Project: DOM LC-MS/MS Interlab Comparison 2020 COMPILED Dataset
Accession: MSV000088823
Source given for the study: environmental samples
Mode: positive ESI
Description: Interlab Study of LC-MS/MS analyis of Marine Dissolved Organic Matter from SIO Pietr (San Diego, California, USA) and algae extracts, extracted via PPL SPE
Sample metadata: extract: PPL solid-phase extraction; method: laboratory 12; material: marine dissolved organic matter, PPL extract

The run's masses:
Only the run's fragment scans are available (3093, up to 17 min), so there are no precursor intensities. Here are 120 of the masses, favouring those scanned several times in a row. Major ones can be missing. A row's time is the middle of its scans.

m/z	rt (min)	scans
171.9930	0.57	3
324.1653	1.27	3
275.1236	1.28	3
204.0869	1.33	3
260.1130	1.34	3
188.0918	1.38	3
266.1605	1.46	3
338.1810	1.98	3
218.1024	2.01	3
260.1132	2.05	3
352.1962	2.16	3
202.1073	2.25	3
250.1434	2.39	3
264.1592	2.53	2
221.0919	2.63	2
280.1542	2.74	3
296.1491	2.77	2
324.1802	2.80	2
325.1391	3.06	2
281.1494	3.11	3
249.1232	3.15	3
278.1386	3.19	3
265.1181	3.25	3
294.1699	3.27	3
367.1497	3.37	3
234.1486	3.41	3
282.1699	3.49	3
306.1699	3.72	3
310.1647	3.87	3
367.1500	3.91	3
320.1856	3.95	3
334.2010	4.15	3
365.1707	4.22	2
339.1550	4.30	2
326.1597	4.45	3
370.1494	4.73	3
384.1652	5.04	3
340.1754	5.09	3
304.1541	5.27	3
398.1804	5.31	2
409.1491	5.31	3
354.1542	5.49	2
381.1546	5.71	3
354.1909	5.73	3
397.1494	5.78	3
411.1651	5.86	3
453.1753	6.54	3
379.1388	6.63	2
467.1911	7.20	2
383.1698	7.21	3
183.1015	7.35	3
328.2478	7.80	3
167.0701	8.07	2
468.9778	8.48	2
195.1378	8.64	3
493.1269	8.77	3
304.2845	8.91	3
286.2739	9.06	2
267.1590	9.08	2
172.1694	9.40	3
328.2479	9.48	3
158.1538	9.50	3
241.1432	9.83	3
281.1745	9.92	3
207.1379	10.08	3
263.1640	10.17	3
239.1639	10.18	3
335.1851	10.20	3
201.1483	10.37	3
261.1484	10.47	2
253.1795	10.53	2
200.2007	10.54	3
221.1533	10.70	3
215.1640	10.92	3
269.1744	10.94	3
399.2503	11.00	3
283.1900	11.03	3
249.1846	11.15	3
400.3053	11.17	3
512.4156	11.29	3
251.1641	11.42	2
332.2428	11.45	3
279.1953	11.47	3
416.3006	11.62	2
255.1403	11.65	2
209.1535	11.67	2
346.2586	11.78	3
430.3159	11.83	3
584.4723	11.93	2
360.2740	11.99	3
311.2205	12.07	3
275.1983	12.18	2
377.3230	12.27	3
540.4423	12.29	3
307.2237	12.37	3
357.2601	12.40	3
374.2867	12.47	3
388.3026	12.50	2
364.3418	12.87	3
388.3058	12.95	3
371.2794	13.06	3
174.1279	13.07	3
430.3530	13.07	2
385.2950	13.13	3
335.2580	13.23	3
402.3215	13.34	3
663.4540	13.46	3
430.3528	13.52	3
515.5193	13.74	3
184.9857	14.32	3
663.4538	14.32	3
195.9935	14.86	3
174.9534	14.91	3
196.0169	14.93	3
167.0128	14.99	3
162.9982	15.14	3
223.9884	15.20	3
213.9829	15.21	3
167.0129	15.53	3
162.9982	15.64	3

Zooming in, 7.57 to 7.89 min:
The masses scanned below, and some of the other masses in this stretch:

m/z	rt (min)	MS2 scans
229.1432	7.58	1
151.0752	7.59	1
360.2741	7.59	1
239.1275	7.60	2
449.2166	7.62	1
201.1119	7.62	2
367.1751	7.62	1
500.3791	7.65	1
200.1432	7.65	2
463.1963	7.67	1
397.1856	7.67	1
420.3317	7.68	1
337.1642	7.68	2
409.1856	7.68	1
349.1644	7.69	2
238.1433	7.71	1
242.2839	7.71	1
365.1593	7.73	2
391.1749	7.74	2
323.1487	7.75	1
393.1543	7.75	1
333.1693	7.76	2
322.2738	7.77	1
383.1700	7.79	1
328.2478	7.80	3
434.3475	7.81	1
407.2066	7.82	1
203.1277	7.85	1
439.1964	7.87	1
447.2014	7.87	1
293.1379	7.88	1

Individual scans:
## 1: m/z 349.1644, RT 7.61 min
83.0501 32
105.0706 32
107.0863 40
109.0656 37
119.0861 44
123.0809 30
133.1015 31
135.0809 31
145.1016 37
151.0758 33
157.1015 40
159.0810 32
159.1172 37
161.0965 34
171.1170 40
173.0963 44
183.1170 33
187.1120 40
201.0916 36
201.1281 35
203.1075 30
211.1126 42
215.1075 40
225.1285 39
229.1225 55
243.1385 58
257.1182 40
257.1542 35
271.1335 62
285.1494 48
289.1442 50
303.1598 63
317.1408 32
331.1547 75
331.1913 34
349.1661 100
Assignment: Ion formula C19H25O6+; adduct and structure open. Estimated probability 1.00.
Peak formulas, by exact mass: 349.1661 C19H25O6+ (precursor) | 331.1547 C19H23O5+ (H2O lost) | 317.1408 C18H21O5+ (CH4O lost) | 303.1598 C18H23O4+ (CH2O2 lost) | 289.1442 C17H21O4+ (C2H4O2 lost) | 285.1494 C18H21O3+ (CH2O2 + H2O lost) | 271.1335 C17H19O3+ (C2H6O3 lost) | 257.1542 C17H21O2+ (C2H4O4 lost) | 257.1182 C16H17O3+ (C3H8O3 lost) | 243.1385 C16H19O2+ | 229.1225 C15H17O2+ | 225.1285 C16H17O+ | 215.1075 C14H15O2+ | 211.1126 C15H15O+ | 203.1075 C13H15O2+ | 201.1281 C14H17O+ | 201.0916 C13H13O2+ | 187.1120 C13H15O+ | 183.1170 C14H15+ | 173.0963 C12H13O+ | 171.1170 C13H15+ | 161.0965 C11H13O+ | 159.1172 C12H15+ | 159.0810 C11H11O+ | 157.1015 C12H13+ | 151.0758 C9H11O2+ | 119.0861 C9H11+ | 109.0656 C7H9O+ | 107.0863 C8H11+ | 105.0706 C8H9+ | 83.0501 C5H7O+

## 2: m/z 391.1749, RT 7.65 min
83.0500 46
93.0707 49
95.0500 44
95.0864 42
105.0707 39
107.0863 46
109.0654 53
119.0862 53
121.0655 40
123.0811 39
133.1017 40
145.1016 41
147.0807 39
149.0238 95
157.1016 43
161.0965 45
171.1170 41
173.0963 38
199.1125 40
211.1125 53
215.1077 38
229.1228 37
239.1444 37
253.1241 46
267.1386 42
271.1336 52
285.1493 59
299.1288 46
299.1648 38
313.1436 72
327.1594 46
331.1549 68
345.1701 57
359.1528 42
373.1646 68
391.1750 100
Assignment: Ion formula C21H27O7+; adduct and structure open. Estimated probability 1.00.
Peak formulas, by exact mass: 391.1750 C21H27O7+ (precursor) | 345.1701 C20H25O5+ (CH2O2 lost) | 331.1549 C19H23O5+ (C2H4O2 lost) | 327.1594 C20H23O4+ (CH2O2 + H2O lost) | 313.1436 C19H21O4+ (C2H6O3 lost) | 299.1648 C19H23O3+ (C2H4O4 lost) | 299.1288 C18H19O4+ (C3H8O3 lost) | 285.1493 C18H21O3+ | 271.1336 C17H19O3+ | 267.1386 C18H19O2+ | 253.1241 C17H17O2+ | 239.1444 C17H19O+ | 229.1228 C15H17O2+ | 215.1077 C14H15O2+ | 211.1125 C15H15O+ | 199.1125 C14H15O+ | 173.0963 C12H13O+ | 171.1170 C13H15+ | 161.0965 C11H13O+ | 157.1016 C12H13+ | 149.0238 C8H5O3+ | 147.0807 C10H11O+ | 121.0655 C8H9O+ | 119.0862 C9H11+ | 109.0654 C7H9O+ | 107.0863 C8H11+ | 105.0707 C8H9+ | 95.0864 C7H11+ | 95.0500 C6H7O+ | 93.0707 C7H9+ | 83.0500 C5H7O+

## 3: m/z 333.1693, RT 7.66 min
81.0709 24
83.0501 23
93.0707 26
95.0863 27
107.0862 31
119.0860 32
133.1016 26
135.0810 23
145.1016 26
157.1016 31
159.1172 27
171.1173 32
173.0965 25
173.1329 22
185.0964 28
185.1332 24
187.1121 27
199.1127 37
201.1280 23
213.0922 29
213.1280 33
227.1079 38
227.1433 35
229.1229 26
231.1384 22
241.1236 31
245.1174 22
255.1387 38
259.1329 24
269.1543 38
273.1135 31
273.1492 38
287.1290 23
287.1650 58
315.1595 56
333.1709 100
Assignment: Ion formula C19H25O5+; adduct and structure open. Estimated probability 1.00.
Peak formulas, by exact mass: 333.1709 C19H25O5+ (precursor) | 315.1595 C19H23O4+ (H2O lost) | 287.1650 C18H23O3+ (CH2O2 lost) | 287.1290 C17H19O4+ (C2H6O lost) | 273.1492 C17H21O3+ (C2H4O2 lost) | 273.1135 C16H17O4+ (C3H8O lost) | 269.1543 C18H21O2+ (CH2O2 + H2O lost) | 255.1387 C17H19O2+ (C2H6O3 lost) | 245.1174 C15H17O3+ (C4H8O2 lost) | 241.1236 C16H17O2+ (C3H8O3 lost) | 231.1384 C15H19O2+ | 229.1229 C15H17O2+ | 227.1433 C16H19O+ | 227.1079 C15H15O2+ | 213.1280 C15H17O+ | 213.0922 C14H13O2+ | 201.1280 C14H17O+ | 199.1127 C14H15O+ | 187.1121 C13H15O+ | 185.1332 C14H17+ | 185.0964 C13H13O+ | 173.1329 C13H17+ | 173.0965 C12H13O+ | 171.1173 C13H15+ | 159.1172 C12H15+ | 157.1016 C12H13+ | 119.0860 C9H11+ | 107.0862 C8H11+ | 95.0863 C7H11+ | 93.0707 C7H9+ | 83.0501 C5H7O+ | 81.0709 C6H9+

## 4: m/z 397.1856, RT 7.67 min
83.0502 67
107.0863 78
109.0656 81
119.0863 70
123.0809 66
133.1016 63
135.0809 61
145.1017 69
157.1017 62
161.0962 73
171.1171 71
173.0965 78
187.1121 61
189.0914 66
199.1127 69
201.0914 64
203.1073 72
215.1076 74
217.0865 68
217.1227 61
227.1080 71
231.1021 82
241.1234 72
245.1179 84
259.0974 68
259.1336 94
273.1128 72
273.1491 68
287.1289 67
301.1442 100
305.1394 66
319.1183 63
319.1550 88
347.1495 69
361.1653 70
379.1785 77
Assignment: Likely formula C20H28O8 ([M+H]+, ion C20H29O8+). Estimated probability 0.93.
Peak formulas, by exact mass: 379.1785 C20H27O7+ (H2O lost) | 361.1653 C20H25O6+ (2 H2O lost) | 347.1495 C19H23O6+ | 319.1550 C18H23O5+ (C2H6O3 lost) | 319.1183 C17H19O6+ | 305.1394 C17H21O5+ (C3H8O3 lost) | 301.1442 C18H21O4+ | 287.1289 C17H19O4+ | 273.1491 C17H21O3+ | 259.1336 C16H19O3+ | 245.1179 C15H17O3+ | 231.1021 C14H15O3+ | 217.1227 C14H17O2+ | 217.0865 C13H13O3+ | 215.1076 C14H15O2+ | 203.1073 C13H15O2+ | 201.0914 C13H13O2+ | 199.1127 C14H15O+ | 189.0914 C12H13O2+ | 187.1121 C13H15O+ | 173.0965 C12H13O+ | 171.1171 C13H15+ | 161.0962 C11H13O+ | 157.1017 C12H13+ | 119.0863 C9H11+ | 109.0656 C7H9O+ | 107.0863 C8H11+ | 83.0502 C5H7O+

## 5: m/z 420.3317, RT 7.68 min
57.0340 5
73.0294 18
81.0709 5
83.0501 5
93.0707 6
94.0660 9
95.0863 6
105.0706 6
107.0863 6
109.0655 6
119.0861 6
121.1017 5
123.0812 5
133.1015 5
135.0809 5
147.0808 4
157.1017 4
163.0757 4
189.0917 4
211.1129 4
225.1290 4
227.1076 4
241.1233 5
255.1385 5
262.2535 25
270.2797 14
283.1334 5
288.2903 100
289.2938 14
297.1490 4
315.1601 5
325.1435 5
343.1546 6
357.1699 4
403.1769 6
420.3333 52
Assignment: Tentative formulas, best first: C22H46NO6+ 0.45. Losses from the precursor: C5H8O4 to 288.2903. Fragments with one fitting formula: 119.0861 C9H11+, 109.0655 C7H9O+, 107.0863 C8H11+, 105.0706 C8H9+, 95.0863 C7H11+, 94.0660 C6H8N+, 93.0707 C7H9+, 81.0709 C6H9+, 57.0340 C3H5O+.

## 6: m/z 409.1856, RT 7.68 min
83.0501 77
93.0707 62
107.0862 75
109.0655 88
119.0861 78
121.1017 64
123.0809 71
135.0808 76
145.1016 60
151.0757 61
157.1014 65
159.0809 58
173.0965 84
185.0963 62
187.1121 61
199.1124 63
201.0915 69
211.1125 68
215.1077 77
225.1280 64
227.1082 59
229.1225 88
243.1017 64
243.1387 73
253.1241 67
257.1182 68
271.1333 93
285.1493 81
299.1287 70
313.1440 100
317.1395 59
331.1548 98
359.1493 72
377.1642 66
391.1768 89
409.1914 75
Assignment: Probably not a sample metabolite as such: calcium adduct ion, CaC17H36NO5Cl+. Estimated probability 0.56.

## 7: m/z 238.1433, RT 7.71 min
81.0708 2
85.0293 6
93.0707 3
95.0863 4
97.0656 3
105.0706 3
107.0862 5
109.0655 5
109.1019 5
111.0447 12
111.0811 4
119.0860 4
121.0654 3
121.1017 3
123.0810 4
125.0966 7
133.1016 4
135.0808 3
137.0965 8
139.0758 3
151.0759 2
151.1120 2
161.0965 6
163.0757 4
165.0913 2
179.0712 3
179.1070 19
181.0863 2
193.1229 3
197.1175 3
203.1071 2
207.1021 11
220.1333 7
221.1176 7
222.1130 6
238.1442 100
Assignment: Ion formula C13H20NO3+; adduct and structure open. Estimated probability 1.00.
Peak formulas, by exact mass: 238.1442 C13H20NO3+ (precursor) | 222.1130 C12H16NO3+ (CH4 lost) | 221.1176 C13H17O3+ (NH3 lost) | 220.1333 C13H18NO2+ (H2O lost) | 207.1021 C12H15O3+ (CH5N lost) | 203.1071 C13H15O2+ (H2O + NH3 lost) | 197.1175 C11H17O3+ (C2H3N lost) | 193.1229 C12H17O2+ (CH3NO lost) | 181.0863 C10H13O3+ (C3H7N lost) | 179.1070 C11H15O2+ (C2H5NO lost) | 179.0712 C10H11O3+ (C3H9N lost) | 165.0913 C10H13O2+ (C3H7NO lost) | 163.0757 C10H11O2+ (C3H9NO lost) | 161.0965 C11H13O+ (C2H7NO2 lost) | 151.1120 C10H15O+ (C3H5NO2 lost) | 151.0759 C9H11O2+ (C4H9NO lost) | 139.0758 C8H11O2+ (C5H9NO lost) | 137.0965 C9H13O+ | 125.0966 C8H13O+ | 121.0654 C8H9O+ | 119.0860 C9H11+ | 111.0811 C7H11O+ | 111.0447 C6H7O2+ | 109.1019 C8H13+ | 109.0655 C7H9O+ | 107.0862 C8H11+ | 105.0706 C8H9+ | 97.0656 C6H9O+ | 95.0863 C7H11+ | 93.0707 C7H9+ | 85.0293 C4H5O2+ | 81.0708 C6H9+

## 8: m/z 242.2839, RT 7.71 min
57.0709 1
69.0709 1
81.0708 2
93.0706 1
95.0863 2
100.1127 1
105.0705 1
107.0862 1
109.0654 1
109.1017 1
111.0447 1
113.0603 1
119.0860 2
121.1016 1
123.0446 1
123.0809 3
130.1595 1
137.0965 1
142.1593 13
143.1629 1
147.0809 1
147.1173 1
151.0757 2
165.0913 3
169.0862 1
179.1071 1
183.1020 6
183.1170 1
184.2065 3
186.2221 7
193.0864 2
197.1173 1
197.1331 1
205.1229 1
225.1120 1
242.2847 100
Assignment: Tentatively Tetrabutylammonium, CCCC[N+](CCCC)(CCCC)CCCC or a related isomer (C16H36N, [M]+).

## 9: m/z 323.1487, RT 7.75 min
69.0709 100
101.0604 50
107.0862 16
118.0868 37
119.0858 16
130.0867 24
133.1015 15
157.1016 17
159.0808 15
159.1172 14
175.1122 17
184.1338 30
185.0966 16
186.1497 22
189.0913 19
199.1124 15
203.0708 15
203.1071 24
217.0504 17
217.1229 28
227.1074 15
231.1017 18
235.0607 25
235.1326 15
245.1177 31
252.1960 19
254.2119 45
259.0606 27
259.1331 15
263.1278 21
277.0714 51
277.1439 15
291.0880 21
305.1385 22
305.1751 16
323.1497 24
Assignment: Likely formula C17H22O6 ([M+H]+, ion C17H23O6+). Estimated probability 0.91.
Peak formulas, by exact mass: 323.1497 C17H23O6+ (precursor) | 277.1439 C16H21O4+ (CH2O2 lost) | 259.1331 C16H19O3+ (CH2O2 + H2O lost) | 245.1177 C15H17O3+ (C2H6O3 lost) | 235.0607 C12H11O5+ (C5H12O lost) | 231.1017 C14H15O3+ (C3H8O3 lost) | 227.1074 C15H15O2+ | 217.1229 C14H17O2+ | 203.1071 C13H15O2+ | 203.0708 C12H11O3+ | 199.1124 C14H15O+ | 189.0913 C12H13O2+ | 185.0966 C13H13O+ | 175.1122 C12H15O+ | 159.1172 C12H15+ | 159.0808 C11H11O+ | 157.1016 C12H13+ | 119.0858 C9H11+ | 107.0862 C8H11+ | 101.0604 C5H9O2+ | 69.0709 C5H9+

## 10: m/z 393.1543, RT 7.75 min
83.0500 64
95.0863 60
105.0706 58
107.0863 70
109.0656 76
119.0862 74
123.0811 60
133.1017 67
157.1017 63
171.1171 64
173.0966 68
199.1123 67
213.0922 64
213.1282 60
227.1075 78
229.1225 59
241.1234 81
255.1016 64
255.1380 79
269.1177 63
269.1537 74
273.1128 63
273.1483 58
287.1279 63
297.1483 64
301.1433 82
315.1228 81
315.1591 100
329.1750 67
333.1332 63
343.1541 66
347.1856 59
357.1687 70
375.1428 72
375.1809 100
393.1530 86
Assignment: Ion formula C20H25O8+; adduct and structure open. Estimated probability 0.91.
Peak formulas, by exact mass: 393.1530 C20H25O8+ (precursor) | 273.1128 C16H17O4+ | 269.1177 C17H17O3+ | 241.1234 C16H17O2+ | 229.1225 C15H17O2+ | 227.1075 C15H15O2+ | 213.1282 C15H17O+ | 213.0922 C14H13O2+ | 199.1123 C14H15O+ | 173.0966 C12H13O+ | 171.1171 C13H15+ | 157.1017 C12H13+ | 119.0862 C9H11+ | 109.0656 C7H9O+ | 107.0863 C8H11+ | 105.0706 C8H9+ | 95.0863 C7H11+ | 83.0500 C5H7O+

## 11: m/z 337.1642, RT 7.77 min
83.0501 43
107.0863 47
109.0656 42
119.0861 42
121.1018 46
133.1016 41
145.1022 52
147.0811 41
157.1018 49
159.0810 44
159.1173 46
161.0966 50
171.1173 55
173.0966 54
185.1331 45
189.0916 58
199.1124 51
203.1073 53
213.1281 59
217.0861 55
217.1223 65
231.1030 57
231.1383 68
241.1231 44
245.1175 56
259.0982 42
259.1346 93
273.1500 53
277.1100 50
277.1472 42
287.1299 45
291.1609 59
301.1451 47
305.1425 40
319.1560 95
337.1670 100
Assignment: Likely formula C18H24O6 ([M+H]+, ion C18H25O6+). Estimated probability 0.89.
Peak formulas, by exact mass: 337.1670 C18H25O6+ (precursor) | 319.1560 C18H23O5+ (H2O lost) | 301.1451 C18H21O4+ (2 H2O lost) | 291.1609 C17H23O4+ (CH2O2 lost) | 287.1299 C17H19O4+ | 273.1500 C17H21O3+ (CH2O2 + H2O lost) | 259.1346 C16H19O3+ (C2H6O3 lost) | 259.0982 C15H15O4+ | 245.1175 C15H17O3+ (C3H8O3 lost) | 241.1231 C16H17O2+ | 231.1383 C15H19O2+ | 231.1030 C14H15O3+ | 217.0861 C13H13O3+ | 213.1281 C15H17O+ | 203.1073 C13H15O2+ | 199.1124 C14H15O+ | 189.0916 C12H13O2+ | 185.1331 C14H17+ | 173.0966 C12H13O+ | 171.1173 C13H15+ | 161.0966 C11H13O+ | 159.1173 C12H15+ | 159.0810 C11H11O+ | 157.1018 C12H13+ | 147.0811 C10H11O+ | 119.0861 C9H11+ | 109.0656 C7H9O+ | 107.0863 C8H11+ | 83.0501 C5H7O+

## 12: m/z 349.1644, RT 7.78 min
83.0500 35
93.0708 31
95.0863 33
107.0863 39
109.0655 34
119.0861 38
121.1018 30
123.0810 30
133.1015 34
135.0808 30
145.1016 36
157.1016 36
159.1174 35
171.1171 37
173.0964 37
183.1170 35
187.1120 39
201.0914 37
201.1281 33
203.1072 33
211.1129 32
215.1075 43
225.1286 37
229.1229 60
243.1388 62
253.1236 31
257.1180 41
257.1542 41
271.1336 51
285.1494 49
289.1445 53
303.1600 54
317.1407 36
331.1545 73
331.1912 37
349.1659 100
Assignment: Likely formula C19H24O6 ([M+H]+, ion C19H25O6+). Estimated probability 0.73.
Peak formulas, by exact mass: 349.1659 C19H25O6+ (precursor) | 331.1545 C19H23O5+ (H2O lost) | 317.1407 C18H21O5+ (CH4O lost) | 303.1600 C18H23O4+ (CH2O2 lost) | 289.1445 C17H21O4+ (C2H4O2 lost) | 285.1494 C18H21O3+ (CH2O2 + H2O lost) | 271.1336 C17H19O3+ (C2H6O3 lost) | 257.1542 C17H21O2+ (C2H4O4 lost) | 257.1180 C16H17O3+ (C3H8O3 lost) | 253.1236 C17H17O2+ | 243.1388 C16H19O2+ | 229.1229 C15H17O2+ | 225.1286 C16H17O+ | 215.1075 C14H15O2+ | 211.1129 C15H15O+ | 203.1072 C13H15O2+ | 201.1281 C14H17O+ | 201.0914 C13H13O2+ | 187.1120 C13H15O+ | 183.1170 C14H15+ | 173.0964 C12H13O+ | 171.1171 C13H15+ | 159.1174 C12H15+ | 157.1016 C12H13+ | 119.0861 C9H11+ | 109.0655 C7H9O+ | 107.0863 C8H11+ | 95.0863 C7H11+ | 93.0708 C7H9+ | 83.0500 C5H7O+

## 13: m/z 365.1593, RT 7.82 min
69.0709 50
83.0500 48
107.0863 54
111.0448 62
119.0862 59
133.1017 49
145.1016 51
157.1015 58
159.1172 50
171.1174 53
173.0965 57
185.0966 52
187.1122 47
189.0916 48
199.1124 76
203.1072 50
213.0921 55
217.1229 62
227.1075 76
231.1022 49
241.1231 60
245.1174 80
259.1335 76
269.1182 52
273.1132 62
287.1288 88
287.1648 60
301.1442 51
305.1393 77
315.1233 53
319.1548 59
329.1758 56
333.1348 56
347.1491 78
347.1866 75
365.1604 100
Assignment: Ion formula C19H25O7+; adduct and structure open. Estimated probability 1.00.
Peak formulas, by exact mass: 365.1604 C19H25O7+ (precursor) | 347.1491 C19H23O6+ (H2O lost) | 333.1348 C18H21O6+ (CH4O lost) | 319.1548 C18H23O5+ (CH2O2 lost) | 315.1233 C18H19O5+ | 305.1393 C17H21O5+ (C2H4O2 lost) | 301.1442 C18H21O4+ (CH2O2 + H2O lost) | 287.1648 C18H23O3+ (CH2O4 lost) | 287.1288 C17H19O4+ (C2H6O3 lost) | 273.1132 C16H17O4+ (C3H8O3 lost) | 269.1182 C17H17O3+ | 259.1335 C16H19O3+ | 245.1174 C15H17O3+ | 241.1231 C16H17O2+ | 231.1022 C14H15O3+ | 227.1075 C15H15O2+ | 217.1229 C14H17O2+ | 213.0921 C14H13O2+ | 203.1072 C13H15O2+ | 199.1124 C14H15O+ | 189.0916 C12H13O2+ | 187.1122 C13H15O+ | 185.0966 C13H13O+ | 173.0965 C12H13O+ | 171.1174 C13H15+ | 159.1172 C12H15+ | 157.1015 C12H13+ | 119.0862 C9H11+ | 111.0448 C6H7O2+ | 107.0863 C8H11+ | 83.0500 C5H7O+ | 69.0709 C5H9+

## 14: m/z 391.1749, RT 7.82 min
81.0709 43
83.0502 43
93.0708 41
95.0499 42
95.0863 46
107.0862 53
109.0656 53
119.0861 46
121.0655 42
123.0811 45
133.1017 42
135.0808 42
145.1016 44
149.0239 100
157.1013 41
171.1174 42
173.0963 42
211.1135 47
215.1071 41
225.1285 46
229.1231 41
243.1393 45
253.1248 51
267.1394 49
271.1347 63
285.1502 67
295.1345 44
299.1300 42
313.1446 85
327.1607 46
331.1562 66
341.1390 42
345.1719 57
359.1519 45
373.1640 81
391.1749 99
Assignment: Ion formula C21H27O7+; adduct and structure open. Estimated probability 1.00.
Peak formulas, by exact mass: 391.1749 C21H27O7+ (precursor) | 359.1519 C20H23O6+ (CH4O lost) | 345.1719 C20H25O5+ (CH2O2 lost) | 341.1390 C20H21O5+ | 331.1562 C19H23O5+ (C2H4O2 lost) | 327.1607 C20H23O4+ (CH2O2 + H2O lost) | 313.1446 C19H21O4+ (C2H6O3 lost) | 299.1300 C18H19O4+ (C3H8O3 lost) | 295.1345 C19H19O3+ | 285.1502 C18H21O3+ | 271.1347 C17H19O3+ | 267.1394 C18H19O2+ | 243.1393 C16H19O2+ | 229.1231 C15H17O2+ | 225.1285 C16H17O+ | 215.1071 C14H15O2+ | 211.1135 C15H15O+ | 173.0963 C12H13O+ | 171.1174 C13H15+ | 157.1013 C12H13+ | 149.0239 C8H5O3+ | 121.0655 C8H9O+ | 119.0861 C9H11+ | 109.0656 C7H9O+ | 107.0862 C8H11+ | 95.0863 C7H11+ | 95.0499 C6H7O+ | 93.0708 C7H9+ | 83.0502 C5H7O+ | 81.0709 C6H9+

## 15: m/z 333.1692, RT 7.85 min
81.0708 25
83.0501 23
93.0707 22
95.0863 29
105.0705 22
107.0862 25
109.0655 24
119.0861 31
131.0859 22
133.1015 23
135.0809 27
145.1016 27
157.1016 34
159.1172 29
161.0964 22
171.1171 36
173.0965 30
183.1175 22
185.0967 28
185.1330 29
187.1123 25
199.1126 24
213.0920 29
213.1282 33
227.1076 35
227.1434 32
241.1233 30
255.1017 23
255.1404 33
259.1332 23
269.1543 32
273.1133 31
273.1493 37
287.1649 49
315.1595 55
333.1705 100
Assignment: Ion formula C19H25O5+; adduct and structure open. Estimated probability 1.00.
Peak formulas, by exact mass: 333.1705 C19H25O5+ (precursor) | 315.1595 C19H23O4+ (H2O lost) | 287.1649 C18H23O3+ (CH2O2 lost) | 273.1493 C17H21O3+ (C2H4O2 lost) | 273.1133 C16H17O4+ (C3H8O lost) | 269.1543 C18H21O2+ (CH2O2 + H2O lost) | 259.1332 C16H19O3+ (C3H6O2 lost) | 241.1233 C16H17O2+ (C3H8O3 lost) | 227.1434 C16H19O+ | 227.1076 C15H15O2+ | 213.1282 C15H17O+ | 213.0920 C14H13O2+ | 199.1126 C14H15O+ | 187.1123 C13H15O+ | 185.1330 C14H17+ | 185.0967 C13H13O+ | 183.1175 C14H15+ | 173.0965 C12H13O+ | 171.1171 C13H15+ | 161.0964 C11H13O+ | 159.1172 C12H15+ | 157.1016 C12H13+ | 131.0859 C10H11+ | 119.0861 C9H11+ | 109.0655 C7H9O+ | 107.0862 C8H11+ | 105.0705 C8H9+ | 95.0863 C7H11+ | 93.0707 C7H9+ | 83.0501 C5H7O+ | 81.0708 C6H9+

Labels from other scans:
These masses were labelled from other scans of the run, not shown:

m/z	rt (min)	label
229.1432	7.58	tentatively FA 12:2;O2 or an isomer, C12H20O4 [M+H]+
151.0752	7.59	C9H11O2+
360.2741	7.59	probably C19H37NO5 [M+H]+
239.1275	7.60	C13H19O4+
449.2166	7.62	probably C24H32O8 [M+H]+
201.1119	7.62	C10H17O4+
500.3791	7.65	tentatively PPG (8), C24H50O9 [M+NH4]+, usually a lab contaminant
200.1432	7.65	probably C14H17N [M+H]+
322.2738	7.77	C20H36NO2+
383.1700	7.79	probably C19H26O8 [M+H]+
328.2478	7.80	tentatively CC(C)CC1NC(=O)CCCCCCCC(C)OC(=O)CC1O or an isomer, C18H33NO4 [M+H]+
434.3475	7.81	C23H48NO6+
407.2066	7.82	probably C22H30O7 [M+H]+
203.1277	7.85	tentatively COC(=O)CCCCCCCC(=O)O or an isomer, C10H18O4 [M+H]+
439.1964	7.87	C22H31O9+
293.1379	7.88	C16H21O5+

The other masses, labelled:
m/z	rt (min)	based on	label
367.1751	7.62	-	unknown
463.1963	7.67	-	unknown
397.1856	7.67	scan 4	probably C20H28O8 [M+H]+
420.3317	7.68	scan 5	unknown
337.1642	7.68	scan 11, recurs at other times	probably C18H24O6 [M+H]+ (perhaps background, or a peak's tail)
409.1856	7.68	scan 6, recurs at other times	probably a calcium adduct ion (perhaps background, or a peak's tail)
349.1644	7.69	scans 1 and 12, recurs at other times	probably C19H24O6 [M+H]+ (perhaps background, or a peak's tail)
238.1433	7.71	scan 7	C13H20NO3+
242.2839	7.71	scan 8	tentatively Tetrabutylammonium or an isomer, C16H36N [M]+, usually a lab contaminant
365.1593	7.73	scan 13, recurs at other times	C19H25O7+ (perhaps background, or a peak's tail)
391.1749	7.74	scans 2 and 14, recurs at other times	C21H27O7+ (perhaps background, or a peak's tail)
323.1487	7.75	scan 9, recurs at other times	probably C17H22O6 [M+H]+ (perhaps background, or a peak's tail)
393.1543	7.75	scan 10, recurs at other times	C20H25O8+ (perhaps background, or a peak's tail)
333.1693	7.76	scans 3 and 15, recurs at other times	C19H25O5+ (perhaps background, or a peak's tail)
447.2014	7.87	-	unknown